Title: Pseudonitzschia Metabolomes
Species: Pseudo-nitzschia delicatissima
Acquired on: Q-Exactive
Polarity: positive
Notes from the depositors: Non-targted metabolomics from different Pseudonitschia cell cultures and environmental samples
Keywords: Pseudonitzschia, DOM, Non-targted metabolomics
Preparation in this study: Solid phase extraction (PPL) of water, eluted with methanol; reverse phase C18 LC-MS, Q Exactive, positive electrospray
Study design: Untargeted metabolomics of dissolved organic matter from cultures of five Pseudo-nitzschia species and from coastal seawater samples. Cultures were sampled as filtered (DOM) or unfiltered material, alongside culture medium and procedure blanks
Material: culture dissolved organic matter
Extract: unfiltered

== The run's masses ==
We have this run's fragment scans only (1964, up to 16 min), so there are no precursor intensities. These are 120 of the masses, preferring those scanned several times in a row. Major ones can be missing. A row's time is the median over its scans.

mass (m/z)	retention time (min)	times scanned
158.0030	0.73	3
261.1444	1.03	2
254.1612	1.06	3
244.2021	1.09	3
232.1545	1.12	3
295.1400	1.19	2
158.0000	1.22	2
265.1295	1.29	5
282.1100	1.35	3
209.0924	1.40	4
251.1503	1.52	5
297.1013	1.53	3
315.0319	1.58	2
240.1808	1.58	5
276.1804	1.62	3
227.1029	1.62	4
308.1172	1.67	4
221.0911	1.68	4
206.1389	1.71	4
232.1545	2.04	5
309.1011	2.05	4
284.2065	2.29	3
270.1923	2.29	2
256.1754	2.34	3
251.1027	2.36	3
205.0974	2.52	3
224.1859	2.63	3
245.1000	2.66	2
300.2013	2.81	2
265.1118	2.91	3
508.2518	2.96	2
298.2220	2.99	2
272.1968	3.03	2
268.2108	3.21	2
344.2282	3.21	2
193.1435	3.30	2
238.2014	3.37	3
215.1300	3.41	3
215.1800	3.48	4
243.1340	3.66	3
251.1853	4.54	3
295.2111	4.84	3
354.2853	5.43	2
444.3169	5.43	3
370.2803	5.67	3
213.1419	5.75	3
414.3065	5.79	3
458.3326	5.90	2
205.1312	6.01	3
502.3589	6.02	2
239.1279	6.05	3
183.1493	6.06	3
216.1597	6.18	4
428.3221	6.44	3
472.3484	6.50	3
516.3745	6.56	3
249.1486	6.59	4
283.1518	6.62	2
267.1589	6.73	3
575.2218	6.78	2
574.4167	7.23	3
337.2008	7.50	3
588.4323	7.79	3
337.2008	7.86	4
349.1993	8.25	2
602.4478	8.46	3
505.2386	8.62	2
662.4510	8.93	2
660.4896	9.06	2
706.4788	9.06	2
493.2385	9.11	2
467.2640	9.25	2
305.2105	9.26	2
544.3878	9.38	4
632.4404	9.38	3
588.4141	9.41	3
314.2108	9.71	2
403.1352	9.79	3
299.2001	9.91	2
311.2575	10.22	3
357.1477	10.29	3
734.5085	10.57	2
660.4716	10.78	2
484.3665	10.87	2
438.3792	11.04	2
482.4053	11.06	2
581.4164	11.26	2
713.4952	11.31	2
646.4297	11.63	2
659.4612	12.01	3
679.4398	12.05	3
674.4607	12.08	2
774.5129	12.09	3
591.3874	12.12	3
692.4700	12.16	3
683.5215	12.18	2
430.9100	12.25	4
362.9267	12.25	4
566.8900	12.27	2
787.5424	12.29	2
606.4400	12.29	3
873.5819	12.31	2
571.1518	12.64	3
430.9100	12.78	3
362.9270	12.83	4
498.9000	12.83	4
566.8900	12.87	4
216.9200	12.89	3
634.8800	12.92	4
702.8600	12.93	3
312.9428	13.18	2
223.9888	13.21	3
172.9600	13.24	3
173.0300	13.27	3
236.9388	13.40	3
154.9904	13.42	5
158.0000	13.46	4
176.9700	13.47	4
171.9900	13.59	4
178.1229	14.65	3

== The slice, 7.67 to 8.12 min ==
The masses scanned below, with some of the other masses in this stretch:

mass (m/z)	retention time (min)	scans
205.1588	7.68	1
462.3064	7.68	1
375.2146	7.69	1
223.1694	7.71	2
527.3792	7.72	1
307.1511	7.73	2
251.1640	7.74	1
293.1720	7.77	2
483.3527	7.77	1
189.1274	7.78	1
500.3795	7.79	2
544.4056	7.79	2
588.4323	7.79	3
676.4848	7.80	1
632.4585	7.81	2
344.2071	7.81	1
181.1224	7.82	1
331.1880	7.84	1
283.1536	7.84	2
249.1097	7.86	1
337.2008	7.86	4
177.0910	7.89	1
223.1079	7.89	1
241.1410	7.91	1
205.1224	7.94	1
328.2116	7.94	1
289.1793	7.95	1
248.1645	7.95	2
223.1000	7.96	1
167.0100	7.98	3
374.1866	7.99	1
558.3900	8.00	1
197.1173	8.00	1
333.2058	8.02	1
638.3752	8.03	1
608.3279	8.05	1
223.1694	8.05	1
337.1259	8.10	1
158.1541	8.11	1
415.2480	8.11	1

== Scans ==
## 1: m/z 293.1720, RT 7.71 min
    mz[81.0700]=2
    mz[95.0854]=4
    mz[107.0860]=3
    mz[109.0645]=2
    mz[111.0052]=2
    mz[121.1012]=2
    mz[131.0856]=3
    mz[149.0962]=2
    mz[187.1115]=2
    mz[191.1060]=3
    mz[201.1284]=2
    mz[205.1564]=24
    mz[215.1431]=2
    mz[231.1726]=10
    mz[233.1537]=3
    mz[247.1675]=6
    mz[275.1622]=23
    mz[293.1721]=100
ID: Likely formula C15H26O4 ([M+Na]+, ion C15H26NaO4+).
Assigned peaks: 293.1721 C15H26NaO4+ (precursor); 275.1622 C15H24NaO3+ (H2O lost); 247.1675 C14H24NaO2+ (CH2O2 lost); 233.1537 C15H21O2+; 231.1726 C14H24NaO+ (CH2O3 lost); 215.1431 C15H19O+; 205.1564 C12H22NaO+ (C3H4O3 lost); 201.1284 C14H17O+; 191.1060 C12H15O2+; 187.1115 C13H15O+; 149.0962 C10H13O+; 131.0856 C10H11+; 121.1012 C9H13+ (C6H13NaO4 lost); 111.0052 C3H4NaO3+ (C12H22O lost); 109.0645 C7H9O+ (C8H17NaO3 lost); 107.0860 C8H11+ (C7H15NaO4 lost); 95.0854 C7H11+ (C8H15NaO4 lost); 81.0700 C6H9+

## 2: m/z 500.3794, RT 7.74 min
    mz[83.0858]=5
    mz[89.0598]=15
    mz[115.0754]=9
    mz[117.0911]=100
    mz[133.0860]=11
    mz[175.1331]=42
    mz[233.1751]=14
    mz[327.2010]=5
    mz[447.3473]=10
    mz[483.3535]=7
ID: Likely PPG (8), CC(O)COC(C)COC(C)COC(C)COC(C)COC(C)COC(C)COC(C)CO or a close isomer (C24H50O9, [M+NH4]+). Likely class: Organooxygen compounds.
Assigned peaks: 483.3535 C24H51O9+ (NH3 lost); 327.2010 C14H31O8+ (C10H23NO lost); 233.1751 C12H25O4+; 175.1331 C9H19O3+; 133.0860 C6H13O3+; 117.0911 C6H13O2+; 115.0754 C6H11O2+; 89.0598 C4H9O2+; 83.0858 C6H11+
Possible structures for C24H50O9 [M+NH4]+ (probability): 46% PPG (8), CC(O)COC(C)COC(C)COC(C)COC(C)COC(C)COC(C)COC(C)CO; 11% CC(O)COC(C)COC(C)COC(C)COCC(C)OCC(C)OCC(C)OCC(C)O; 7% OCCCOCCCOCCCOCCCOCCCOCCCOCCCOCCCO; 36% none of these

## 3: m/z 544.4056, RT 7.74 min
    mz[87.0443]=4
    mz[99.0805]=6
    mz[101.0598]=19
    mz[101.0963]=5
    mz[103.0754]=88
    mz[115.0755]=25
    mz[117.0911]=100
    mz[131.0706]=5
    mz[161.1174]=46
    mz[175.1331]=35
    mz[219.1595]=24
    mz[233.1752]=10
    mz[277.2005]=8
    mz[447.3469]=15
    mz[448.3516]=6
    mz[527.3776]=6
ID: Likely formula C26H54O10 ([M+NH4]+, ion C26H58NO10+).
Assigned peaks: 527.3776 C26H55O10+ (NH3 lost); 277.2005 C14H29O5+; 233.1752 C12H25O4+; 219.1595 C11H23O4+; 175.1331 C9H19O3+; 161.1174 C8H17O3+; 131.0706 C6H11O3+; 117.0911 C6H13O2+; 115.0755 C6H11O2+; 103.0754 C5H11O2+; 101.0963 C6H13O+; 101.0598 C5H9O2+; 99.0805 C6H11O+; 87.0443 C4H7O2+
Possible structures for C26H54O10 [M+NH4]+ (probability): 15% CC(O)COC(C)COC(C)COC(C)COC(C)COC(C)COC(C)COC(C)COCCO (in silico); 5% CCOCC(O)COC(C)COC(C)COC(C)COC(C)COC(C)COC(C)COC(C)CO; 5% CC(CO)OCC(C)OCC(C)OCC(C)OCC(C)OCC(C)OCC(C)OCC(C)OCCO (in silico); 75% none of these

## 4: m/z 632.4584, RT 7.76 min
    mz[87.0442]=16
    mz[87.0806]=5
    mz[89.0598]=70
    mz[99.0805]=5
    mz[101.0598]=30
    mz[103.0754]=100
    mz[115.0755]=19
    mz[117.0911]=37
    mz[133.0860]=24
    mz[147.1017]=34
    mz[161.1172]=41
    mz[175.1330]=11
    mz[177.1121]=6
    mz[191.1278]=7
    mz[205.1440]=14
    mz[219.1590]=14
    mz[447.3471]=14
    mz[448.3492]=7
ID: Likely formula C30H62O12 ([M+NH4]+, ion C30H66NO12+). Likely class: Organooxygen compounds.
Assigned peaks: 219.1590 C11H23O4+; 205.1440 C10H21O4+; 191.1278 C9H19O4+; 177.1121 C8H17O4+; 175.1330 C9H19O3+; 161.1172 C8H17O3+; 147.1017 C7H15O3+; 133.0860 C6H13O3+; 117.0911 C6H13O2+; 115.0755 C6H11O2+; 103.0754 C5H11O2+; 101.0598 C5H9O2+; 99.0805 C6H11O+; 89.0598 C4H9O2+; 87.0806 C5H11O+; 87.0442 C4H7O2+

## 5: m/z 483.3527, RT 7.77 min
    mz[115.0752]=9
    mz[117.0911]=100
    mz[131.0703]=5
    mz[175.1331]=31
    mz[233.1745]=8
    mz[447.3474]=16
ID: Elutes with scan 2, and together they fit one molecule, C24H50O9, as [M+NH4]+ there and [M+H]+ here. Tentatively PPG (8), CC(O)COC(C)COC(C)COC(C)COC(C)COC(C)COC(C)COC(C)CO (C24H50O9, [M+H]+). Likely class: Organooxygen compounds.
Assigned peaks: 233.1745 C12H25O4+; 175.1331 C9H19O3+; 131.0703 C6H11O3+; 117.0911 C6H13O2+; 115.0752 C6H11O2+
Possible structures for C24H50O9 [M+H]+ (probability): 62% PPG (8), CC(O)COC(C)COC(C)COC(C)COC(C)COC(C)COC(C)COC(C)CO; 6% CC(O)COC(C)COC(C)COC(C)COCC(C)OCC(C)OCC(C)OCC(C)O; 6% OCCCOCCCOCCCOCCCOCCCOCCCOCCCOCCCO; 26% none of these

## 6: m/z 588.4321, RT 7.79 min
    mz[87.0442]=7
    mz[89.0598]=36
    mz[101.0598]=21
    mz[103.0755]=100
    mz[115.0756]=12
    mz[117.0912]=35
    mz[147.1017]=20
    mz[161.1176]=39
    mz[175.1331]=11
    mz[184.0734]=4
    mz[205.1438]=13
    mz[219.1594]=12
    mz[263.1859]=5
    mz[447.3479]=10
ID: Likely formula C28H58O11 ([M+NH4]+, ion C28H62NO11+). Likely class: Organooxygen compounds.
Assigned peaks: 263.1859 C13H27O5+; 219.1594 C11H23O4+; 205.1438 C10H21O4+; 175.1331 C9H19O3+; 161.1176 C8H17O3+; 147.1017 C7H15O3+; 117.0912 C6H13O2+; 115.0756 C6H11O2+; 103.0755 C5H11O2+; 101.0598 C5H9O2+; 89.0598 C4H9O2+; 87.0442 C4H7O2+

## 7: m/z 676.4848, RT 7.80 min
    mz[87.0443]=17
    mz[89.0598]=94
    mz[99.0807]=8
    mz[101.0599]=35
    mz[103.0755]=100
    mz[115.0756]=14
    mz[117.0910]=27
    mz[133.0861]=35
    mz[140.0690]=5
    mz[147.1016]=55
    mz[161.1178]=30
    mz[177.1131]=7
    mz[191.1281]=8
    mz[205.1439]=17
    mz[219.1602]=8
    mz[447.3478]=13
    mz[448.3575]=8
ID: Likely formula C32H66O13 ([M+NH4]+, ion C32H70NO13+).
Assigned peaks: 219.1602 C11H23O4+; 205.1439 C10H21O4+; 191.1281 C9H19O4+; 177.1131 C8H17O4+; 161.1178 C8H17O3+; 147.1016 C7H15O3+; 133.0861 C6H13O3+; 117.0910 C6H13O2+; 115.0756 C6H11O2+; 103.0755 C5H11O2+; 101.0599 C5H9O2+; 99.0807 C6H11O+; 89.0598 C4H9O2+; 87.0443 C4H7O2+

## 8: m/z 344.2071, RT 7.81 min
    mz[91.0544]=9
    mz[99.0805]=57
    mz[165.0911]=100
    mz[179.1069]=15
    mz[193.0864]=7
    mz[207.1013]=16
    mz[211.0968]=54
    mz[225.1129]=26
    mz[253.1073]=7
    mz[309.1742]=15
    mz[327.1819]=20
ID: Likely formula C17H26O6 ([M+NH4]+, ion C17H30NO6+).
Assigned peaks: 327.1819 C17H27O6+ (NH3 lost); 225.1129 C12H17O4+ (C5H13NO2 lost); 211.0968 C11H15O4+ (C6H15NO2 lost); 179.1069 C11H15O2+ (C6H15NO4 lost); 165.0911 C10H13O2+ (C7H17NO4 lost); 99.0805 C6H11O+; 91.0544 C7H7+

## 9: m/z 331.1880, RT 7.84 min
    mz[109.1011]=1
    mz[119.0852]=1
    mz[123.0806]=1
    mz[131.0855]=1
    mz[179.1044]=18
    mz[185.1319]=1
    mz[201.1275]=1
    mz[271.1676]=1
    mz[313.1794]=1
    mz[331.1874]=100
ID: Best ion formula, uncertain: C18H28NaO4+.
Assigned peaks: 331.1874 C18H28NaO4+ (precursor); 271.1676 C16H24NaO2+ (C2H4O2 lost); 201.1275 C14H17O+; 185.1319 C14H17+; 179.1044 C9H16NaO2+ (C9H12O2 lost); 131.0855 C10H11+; 123.0806 C8H11O+; 119.0852 C9H11+; 109.1011 C8H13+

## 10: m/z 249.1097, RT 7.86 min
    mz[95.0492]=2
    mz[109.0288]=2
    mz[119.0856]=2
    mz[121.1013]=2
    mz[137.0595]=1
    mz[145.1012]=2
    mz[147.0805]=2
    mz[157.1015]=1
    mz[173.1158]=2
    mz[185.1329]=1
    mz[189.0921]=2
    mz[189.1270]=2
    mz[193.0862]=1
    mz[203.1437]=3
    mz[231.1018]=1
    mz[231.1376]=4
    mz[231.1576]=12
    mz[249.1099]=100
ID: Ion formula C12H18NaO4+; adduct and structure open. A better scan would help confirm this.

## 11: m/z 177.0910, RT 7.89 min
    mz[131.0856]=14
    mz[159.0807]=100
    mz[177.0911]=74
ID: Ion formula C11H13O2+; adduct and structure open.
Assigned peaks: 177.0911 C11H13O2+ (precursor); 159.0807 C11H11O+ (H2O lost); 131.0856 C10H11+ (CH2O2 lost)

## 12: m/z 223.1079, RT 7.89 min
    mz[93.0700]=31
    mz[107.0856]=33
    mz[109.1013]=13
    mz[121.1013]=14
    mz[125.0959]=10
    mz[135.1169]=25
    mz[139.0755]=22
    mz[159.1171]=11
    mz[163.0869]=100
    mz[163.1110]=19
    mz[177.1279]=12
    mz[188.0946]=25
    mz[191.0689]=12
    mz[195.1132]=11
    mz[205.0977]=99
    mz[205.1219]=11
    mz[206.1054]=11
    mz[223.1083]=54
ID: Likely formula C11H14N2O3 ([M+H]+, ion C11H15N2O3+).
Assigned peaks: 223.1083 C11H15N2O3+ (precursor); 206.1054 C11H14N2O2+•; 205.0977 C11H13N2O2+ (H2O lost); 195.1132 C10H15N2O2+ (CO lost); 188.0946 C11H12N2O+•; 163.0869 C9H11N2O+ (C2H4O2 lost); 139.0755 C8H11O2+ (C3H4N2O lost); 135.1169 C10H15+ (CN2O3 lost); 125.0959 C8H13O+ (C3H2N2O2 lost); 121.1013 C9H13+ (C2H2N2O3 lost); 109.1013 C8H13+ (C3H2N2O3 lost); 107.0856 C8H11+ (C3H4N2O3 lost); 93.0700 C7H9+ (C4H6N2O3 lost)

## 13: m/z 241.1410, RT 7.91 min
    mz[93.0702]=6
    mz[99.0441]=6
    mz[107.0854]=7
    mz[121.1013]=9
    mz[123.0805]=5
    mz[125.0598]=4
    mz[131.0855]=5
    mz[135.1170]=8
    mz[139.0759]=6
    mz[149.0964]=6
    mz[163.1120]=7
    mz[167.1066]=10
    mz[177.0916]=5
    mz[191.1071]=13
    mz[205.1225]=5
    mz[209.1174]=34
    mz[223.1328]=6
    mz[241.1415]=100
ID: Best ion formula, uncertain: C11H22NaO4+. This ion alone may not settle the call.
Assigned peaks: 241.1415 C11H22NaO4+ (precursor); 167.1066 C10H15O2+; 163.1120 C11H15O+; 149.0964 C10H13O+; 139.0759 C8H11O2+; 135.1170 C10H15+; 131.0855 C10H11+; 125.0598 C7H9O2+; 123.0805 C8H11O+; 121.1013 C9H13+; 107.0854 C8H11+; 99.0441 C5H7O2+; 93.0702 C7H9+

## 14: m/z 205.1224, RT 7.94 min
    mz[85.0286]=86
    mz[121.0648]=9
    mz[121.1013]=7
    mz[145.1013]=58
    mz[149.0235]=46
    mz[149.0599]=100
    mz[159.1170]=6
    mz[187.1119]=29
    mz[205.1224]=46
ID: Ion formula C13H17O2+; adduct and structure open.
Assigned peaks: 205.1224 C13H17O2+ (precursor); 187.1119 C13H15O+ (H2O lost); 159.1170 C12H15+ (CH2O2 lost); 149.0599 C9H9O2+ (C4H8 lost); 145.1013 C11H13+ (C2H4O2 lost); 121.1013 C9H13+ (C4H4O2 lost); 121.0648 C8H9O+ (C5H8O lost); 85.0286 C4H5O2+ (C9H12 lost)

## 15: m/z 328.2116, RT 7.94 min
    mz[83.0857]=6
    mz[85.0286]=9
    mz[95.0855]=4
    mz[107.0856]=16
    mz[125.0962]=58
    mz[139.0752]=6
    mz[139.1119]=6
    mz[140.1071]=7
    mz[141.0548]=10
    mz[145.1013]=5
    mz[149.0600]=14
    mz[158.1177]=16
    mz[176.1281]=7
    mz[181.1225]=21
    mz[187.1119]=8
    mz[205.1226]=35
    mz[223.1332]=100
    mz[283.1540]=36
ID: Likely formula C17H26O5 ([M+NH4]+, ion C17H30NO5+).
Assigned peaks: 283.1540 C15H23O5+ (C2H7N lost); 223.1332 C13H19O3+ (C4H11NO2 lost); 181.1225 C11H17O2+ (C6H13NO3 lost); 176.1281 C8H18NO3+ (C9H12O2 lost); 158.1177 C8H16NO2+ (C9H14O3 lost); 149.0600 C9H9O2+; 145.1013 C11H13+; 141.0548 C7H9O3+ (C10H21NO2 lost); 139.1119 C9H15O+ (C8H15NO4 lost); 139.0752 C8H11O2+ (C9H19NO3 lost); 125.0962 C8H13O+; 107.0856 C8H11+; 95.0855 C7H11+; 85.0286 C4H5O2+; 83.0857 C6H11+

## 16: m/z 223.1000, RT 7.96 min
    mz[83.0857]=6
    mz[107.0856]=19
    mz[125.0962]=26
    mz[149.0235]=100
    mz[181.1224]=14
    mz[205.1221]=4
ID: Best ion formula, uncertain: C9H19O4S+. The call may need more than this one scan. Much of the strong signal is not assigned to this ion.

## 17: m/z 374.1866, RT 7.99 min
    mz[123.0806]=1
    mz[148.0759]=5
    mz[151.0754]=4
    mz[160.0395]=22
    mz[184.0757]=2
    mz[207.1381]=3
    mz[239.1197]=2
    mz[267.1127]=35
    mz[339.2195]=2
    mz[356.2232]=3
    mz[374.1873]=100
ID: Likely formula C23H23N3O2 ([M+H]+, ion C23H24N3O2+).
Assigned peaks: 374.1873 C23H24N3O2+ (precursor); 267.1127 C16H15N2O2+ (C7H9N lost); 207.1381 C13H19O2+ (C10H5N3 lost); 184.0757 C12H10NO+ (C11H14N2O lost); 160.0395 C9H6NO2+; 151.0754 C9H11O2+; 148.0759 C9H10NO+; 123.0806 C8H11O+

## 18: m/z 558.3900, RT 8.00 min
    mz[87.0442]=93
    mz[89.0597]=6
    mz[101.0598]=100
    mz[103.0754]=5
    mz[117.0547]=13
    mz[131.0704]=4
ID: Fragments with one fitting formula: 117.0547 C5H9O3+, 101.0598 C5H9O2+, 89.0597 C4H9O2+, 87.0442 C4H7O2+.

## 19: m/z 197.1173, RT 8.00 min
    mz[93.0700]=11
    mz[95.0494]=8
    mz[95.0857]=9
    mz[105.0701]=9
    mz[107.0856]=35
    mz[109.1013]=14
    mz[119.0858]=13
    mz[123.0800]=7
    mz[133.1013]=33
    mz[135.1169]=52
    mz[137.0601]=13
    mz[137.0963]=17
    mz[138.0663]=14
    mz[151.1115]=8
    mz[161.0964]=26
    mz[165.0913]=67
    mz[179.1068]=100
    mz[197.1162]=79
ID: Ion formula C11H17O3+; adduct and structure open. Likely class: Benzofurans.
Assigned peaks: 197.1162 C11H17O3+ (precursor); 179.1068 C11H15O2+ (H2O lost); 165.0913 C10H13O2+ (CH4O lost); 161.0964 C11H13O+ (2 H2O lost); 151.1115 C10H15O+ (CH2O2 lost); 137.0963 C9H13O+ (C2H4O2 lost); 137.0601 C8H9O2+ (C3H8O lost); 135.1169 C10H15+ (CH2O3 lost); 133.1013 C10H13+ (CH2O2 + H2O lost); 123.0800 C8H11O+ (C3H6O2 lost); 119.0858 C9H11+ (C2H6O3 lost); 109.1013 C8H13+ (C3H4O3 lost); 107.0856 C8H11+ (C3H6O3 lost); 105.0701 C8H9+ (C3H8O3 lost); 95.0857 C7H11+ (C4H6O3 lost); 95.0494 C6H7O+ (C5H10O2 lost); 93.0700 C7H9+ (C4H8O3 lost)

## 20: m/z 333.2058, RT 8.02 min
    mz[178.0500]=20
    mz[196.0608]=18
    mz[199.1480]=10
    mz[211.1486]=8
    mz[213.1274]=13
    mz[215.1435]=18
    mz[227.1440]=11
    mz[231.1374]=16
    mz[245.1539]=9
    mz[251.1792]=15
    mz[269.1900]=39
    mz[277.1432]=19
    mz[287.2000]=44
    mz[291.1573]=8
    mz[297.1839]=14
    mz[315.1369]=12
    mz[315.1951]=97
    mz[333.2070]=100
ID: Ion formula C20H29O4+; adduct and structure open.
Assigned peaks: 333.2070 C20H29O4+ (precursor); 315.1951 C20H27O3+ (H2O lost); 287.2000 C19H27O2+ (CH2O2 lost); 277.1432 C16H21O4+ (C4H8 lost); 269.1900 C19H25O+ (CH2O2 + H2O lost); 251.1792 C19H23+; 245.1539 C16H21O2+ (C4H8O2 lost); 231.1374 C15H19O2+ (C5H10O2 lost); 227.1440 C16H19O+ (C4H10O3 lost); 215.1435 C15H19O+ (C5H10O3 lost); 213.1274 C15H17O+ (C5H12O3 lost); 211.1486 C16H19+ (C4H10O4 lost); 199.1480 C15H19+ (C5H10O4 lost)

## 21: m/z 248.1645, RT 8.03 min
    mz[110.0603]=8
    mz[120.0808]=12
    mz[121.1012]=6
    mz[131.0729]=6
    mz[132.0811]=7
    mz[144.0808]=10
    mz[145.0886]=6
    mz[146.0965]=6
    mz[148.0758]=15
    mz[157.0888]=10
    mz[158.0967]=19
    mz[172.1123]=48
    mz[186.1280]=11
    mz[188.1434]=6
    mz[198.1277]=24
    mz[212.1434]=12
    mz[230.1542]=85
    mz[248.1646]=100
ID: Likely formula C15H21NO2 ([M+H]+, ion C15H22NO2+).
Assigned peaks: 248.1646 C15H22NO2+ (precursor); 230.1542 C15H20NO+ (H2O lost); 212.1434 C15H18N+ (2 H2O lost); 198.1277 C14H16N+; 188.1434 C13H18N+ (C2H4O2 lost); 186.1280 C13H16N+ (C2H6O2 lost); 172.1123 C12H14N+ (C3H8O2 lost); 158.0967 C11H12N+ (C4H10O2 lost); 157.0888 C11H11N+•; 148.0758 C9H10NO+ (C6H12O lost); 146.0965 C10H12N+ (C5H10O2 lost); 144.0808 C10H10N+ (C5H12O2 lost); 132.0811 C9H10N+ (C6H12O2 lost); 121.1012 C9H13+ (C6H9NO2 lost); 120.0808 C8H10N+ (C7H12O2 lost); 110.0603 C6H8NO+ (C9H14O lost)

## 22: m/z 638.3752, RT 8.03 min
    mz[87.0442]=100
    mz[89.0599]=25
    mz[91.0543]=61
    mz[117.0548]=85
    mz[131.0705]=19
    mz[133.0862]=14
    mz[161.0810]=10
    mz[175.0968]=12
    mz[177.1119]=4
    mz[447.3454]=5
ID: Likely formula C30H52O13 ([M+NH4]+, ion C30H56NO13+).
Assigned peaks: 177.1119 C8H17O4+; 175.0968 C8H15O4+; 161.0810 C7H13O4+; 133.0862 C6H13O3+; 131.0705 C6H11O3+; 117.0548 C5H9O3+; 91.0543 C7H7+; 89.0599 C4H9O2+; 87.0442 C4H7O2+
Possible structures for C30H52O13 [M+NH4]+ (probability): 20% O=C(O)CCOCCOCCOCCOCCOCCOCCOCCOCCOCCOCCOCc1ccccc1; 17% COC(=O)COCCOCCOCCOCCOCCOCCOCCOCCOCCOCCOCc1ccccc1; 9% O=C(CCOCCOCCOCCOCCOCCOCCOCCOCCOCCOCCO)OCc1ccccc1; 3% COC(=O)CCOCCOCCOCCOCCOCCOCCOCCOCCOCCOCCOc1ccccc1; 51% none of these

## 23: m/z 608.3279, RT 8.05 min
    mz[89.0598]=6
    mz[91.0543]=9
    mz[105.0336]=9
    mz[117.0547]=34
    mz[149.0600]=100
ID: Likely formula C28H46O13 ([M+NH4]+, ion C28H50NO13+). Likely class: Benzene and substituted derivatives.
Assigned peaks: 149.0600 C9H9O2+; 117.0547 C5H9O3+; 105.0336 C7H5O+; 91.0543 C7H7+; 89.0598 C4H9O2+
Possible structures for C28H46O13 [M+NH4]+ (probability): 45% COC(=O)COCCOCCOCCOCCOCCOCCOCCOCCOCCOC(=O)c1ccccc1; 7% O=C(O)CCOCCOCCOCCOCCOCCOCCOCCOCCOCCOC(=O)c1ccccc1; 4% COC(=O)COCCOCCOCCOCCOCCOCCOCCOCCOCCOc1ccc(C=O)cc1; 44% none of these

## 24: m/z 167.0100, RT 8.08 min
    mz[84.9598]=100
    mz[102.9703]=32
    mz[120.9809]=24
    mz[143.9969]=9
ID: Probably not a sample metabolite as such: calcium adduct ion, CaC3H8N2O2Na+.

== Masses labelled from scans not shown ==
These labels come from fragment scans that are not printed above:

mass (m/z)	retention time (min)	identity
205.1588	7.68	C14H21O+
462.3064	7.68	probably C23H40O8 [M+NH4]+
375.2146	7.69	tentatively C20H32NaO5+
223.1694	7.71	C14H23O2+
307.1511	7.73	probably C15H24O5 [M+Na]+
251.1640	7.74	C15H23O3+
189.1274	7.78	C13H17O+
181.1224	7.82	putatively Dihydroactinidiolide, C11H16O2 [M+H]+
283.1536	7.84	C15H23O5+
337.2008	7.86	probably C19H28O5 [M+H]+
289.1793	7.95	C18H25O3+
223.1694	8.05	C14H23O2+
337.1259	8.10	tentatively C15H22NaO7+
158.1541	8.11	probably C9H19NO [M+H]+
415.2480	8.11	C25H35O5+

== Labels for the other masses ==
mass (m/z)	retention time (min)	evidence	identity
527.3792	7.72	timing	probably [M+H]+ of the molecule that gives 544.4056 (C26H54O10), in a PEG-type series, so probably a contaminant
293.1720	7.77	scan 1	probably C15H26O4 [M+Na]+
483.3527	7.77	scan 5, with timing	probably [M+H]+ of the molecule that gives 500.3795 (likely PPG (8) or an isomer), usually a lab contaminant
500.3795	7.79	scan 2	likely PPG (8) or an isomer, C24H50O9 [M+NH4]+, usually a lab contaminant
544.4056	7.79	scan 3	probably C26H54O10 [M+NH4]+, in a PEG-type series, so probably a contaminant
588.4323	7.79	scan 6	probably C28H58O11 [M+NH4]+, in a PEG-type series, so probably a contaminant
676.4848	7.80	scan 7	probably C32H66O13 [M+NH4]+, in a PEG-type series, so probably a contaminant
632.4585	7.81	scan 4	probably C30H62O12 [M+NH4]+, in a PEG-type series, so probably a contaminant
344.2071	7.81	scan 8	probably C17H26O6 [M+NH4]+
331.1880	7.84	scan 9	tentatively C18H28NaO4+
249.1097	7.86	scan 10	probably C12H18NaO4+
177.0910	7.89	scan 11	C11H13O2+
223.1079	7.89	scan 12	probably C11H14N2O3 [M+H]+
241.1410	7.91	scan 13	tentatively C11H22NaO4+
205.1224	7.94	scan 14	C13H17O2+
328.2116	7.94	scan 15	probably C17H26O5 [M+NH4]+
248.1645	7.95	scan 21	probably C15H21NO2 [M+H]+
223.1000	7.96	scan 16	tentatively C9H19O4S+ (the spectrum may be mixed)
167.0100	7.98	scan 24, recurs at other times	probably a calcium adduct ion (perhaps background, or a peak's tail)
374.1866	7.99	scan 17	probably C23H23N3O2 [M+H]+
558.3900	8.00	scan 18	not assigned
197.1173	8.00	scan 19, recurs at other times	C11H17O3+ (perhaps background, or a peak's tail)
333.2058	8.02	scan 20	C20H29O4+
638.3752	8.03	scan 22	probably C30H52O13 [M+NH4]+
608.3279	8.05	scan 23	probably C28H46O13 [M+NH4]+

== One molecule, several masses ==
- At 7.79 min, 2 masses probably come from one molecule, likely PPG (8) or an isomer (C24H50O9), usually a lab contaminant: 500.3795 [M+NH4]+ and 483.3527 [M+H]+.
- At 7.79 min, 2 masses probably come from one molecule, C26H54O10, in a PEG-type series, so probably a contaminant: 544.4056 [M+NH4]+ and 527.3792 [M+H]+.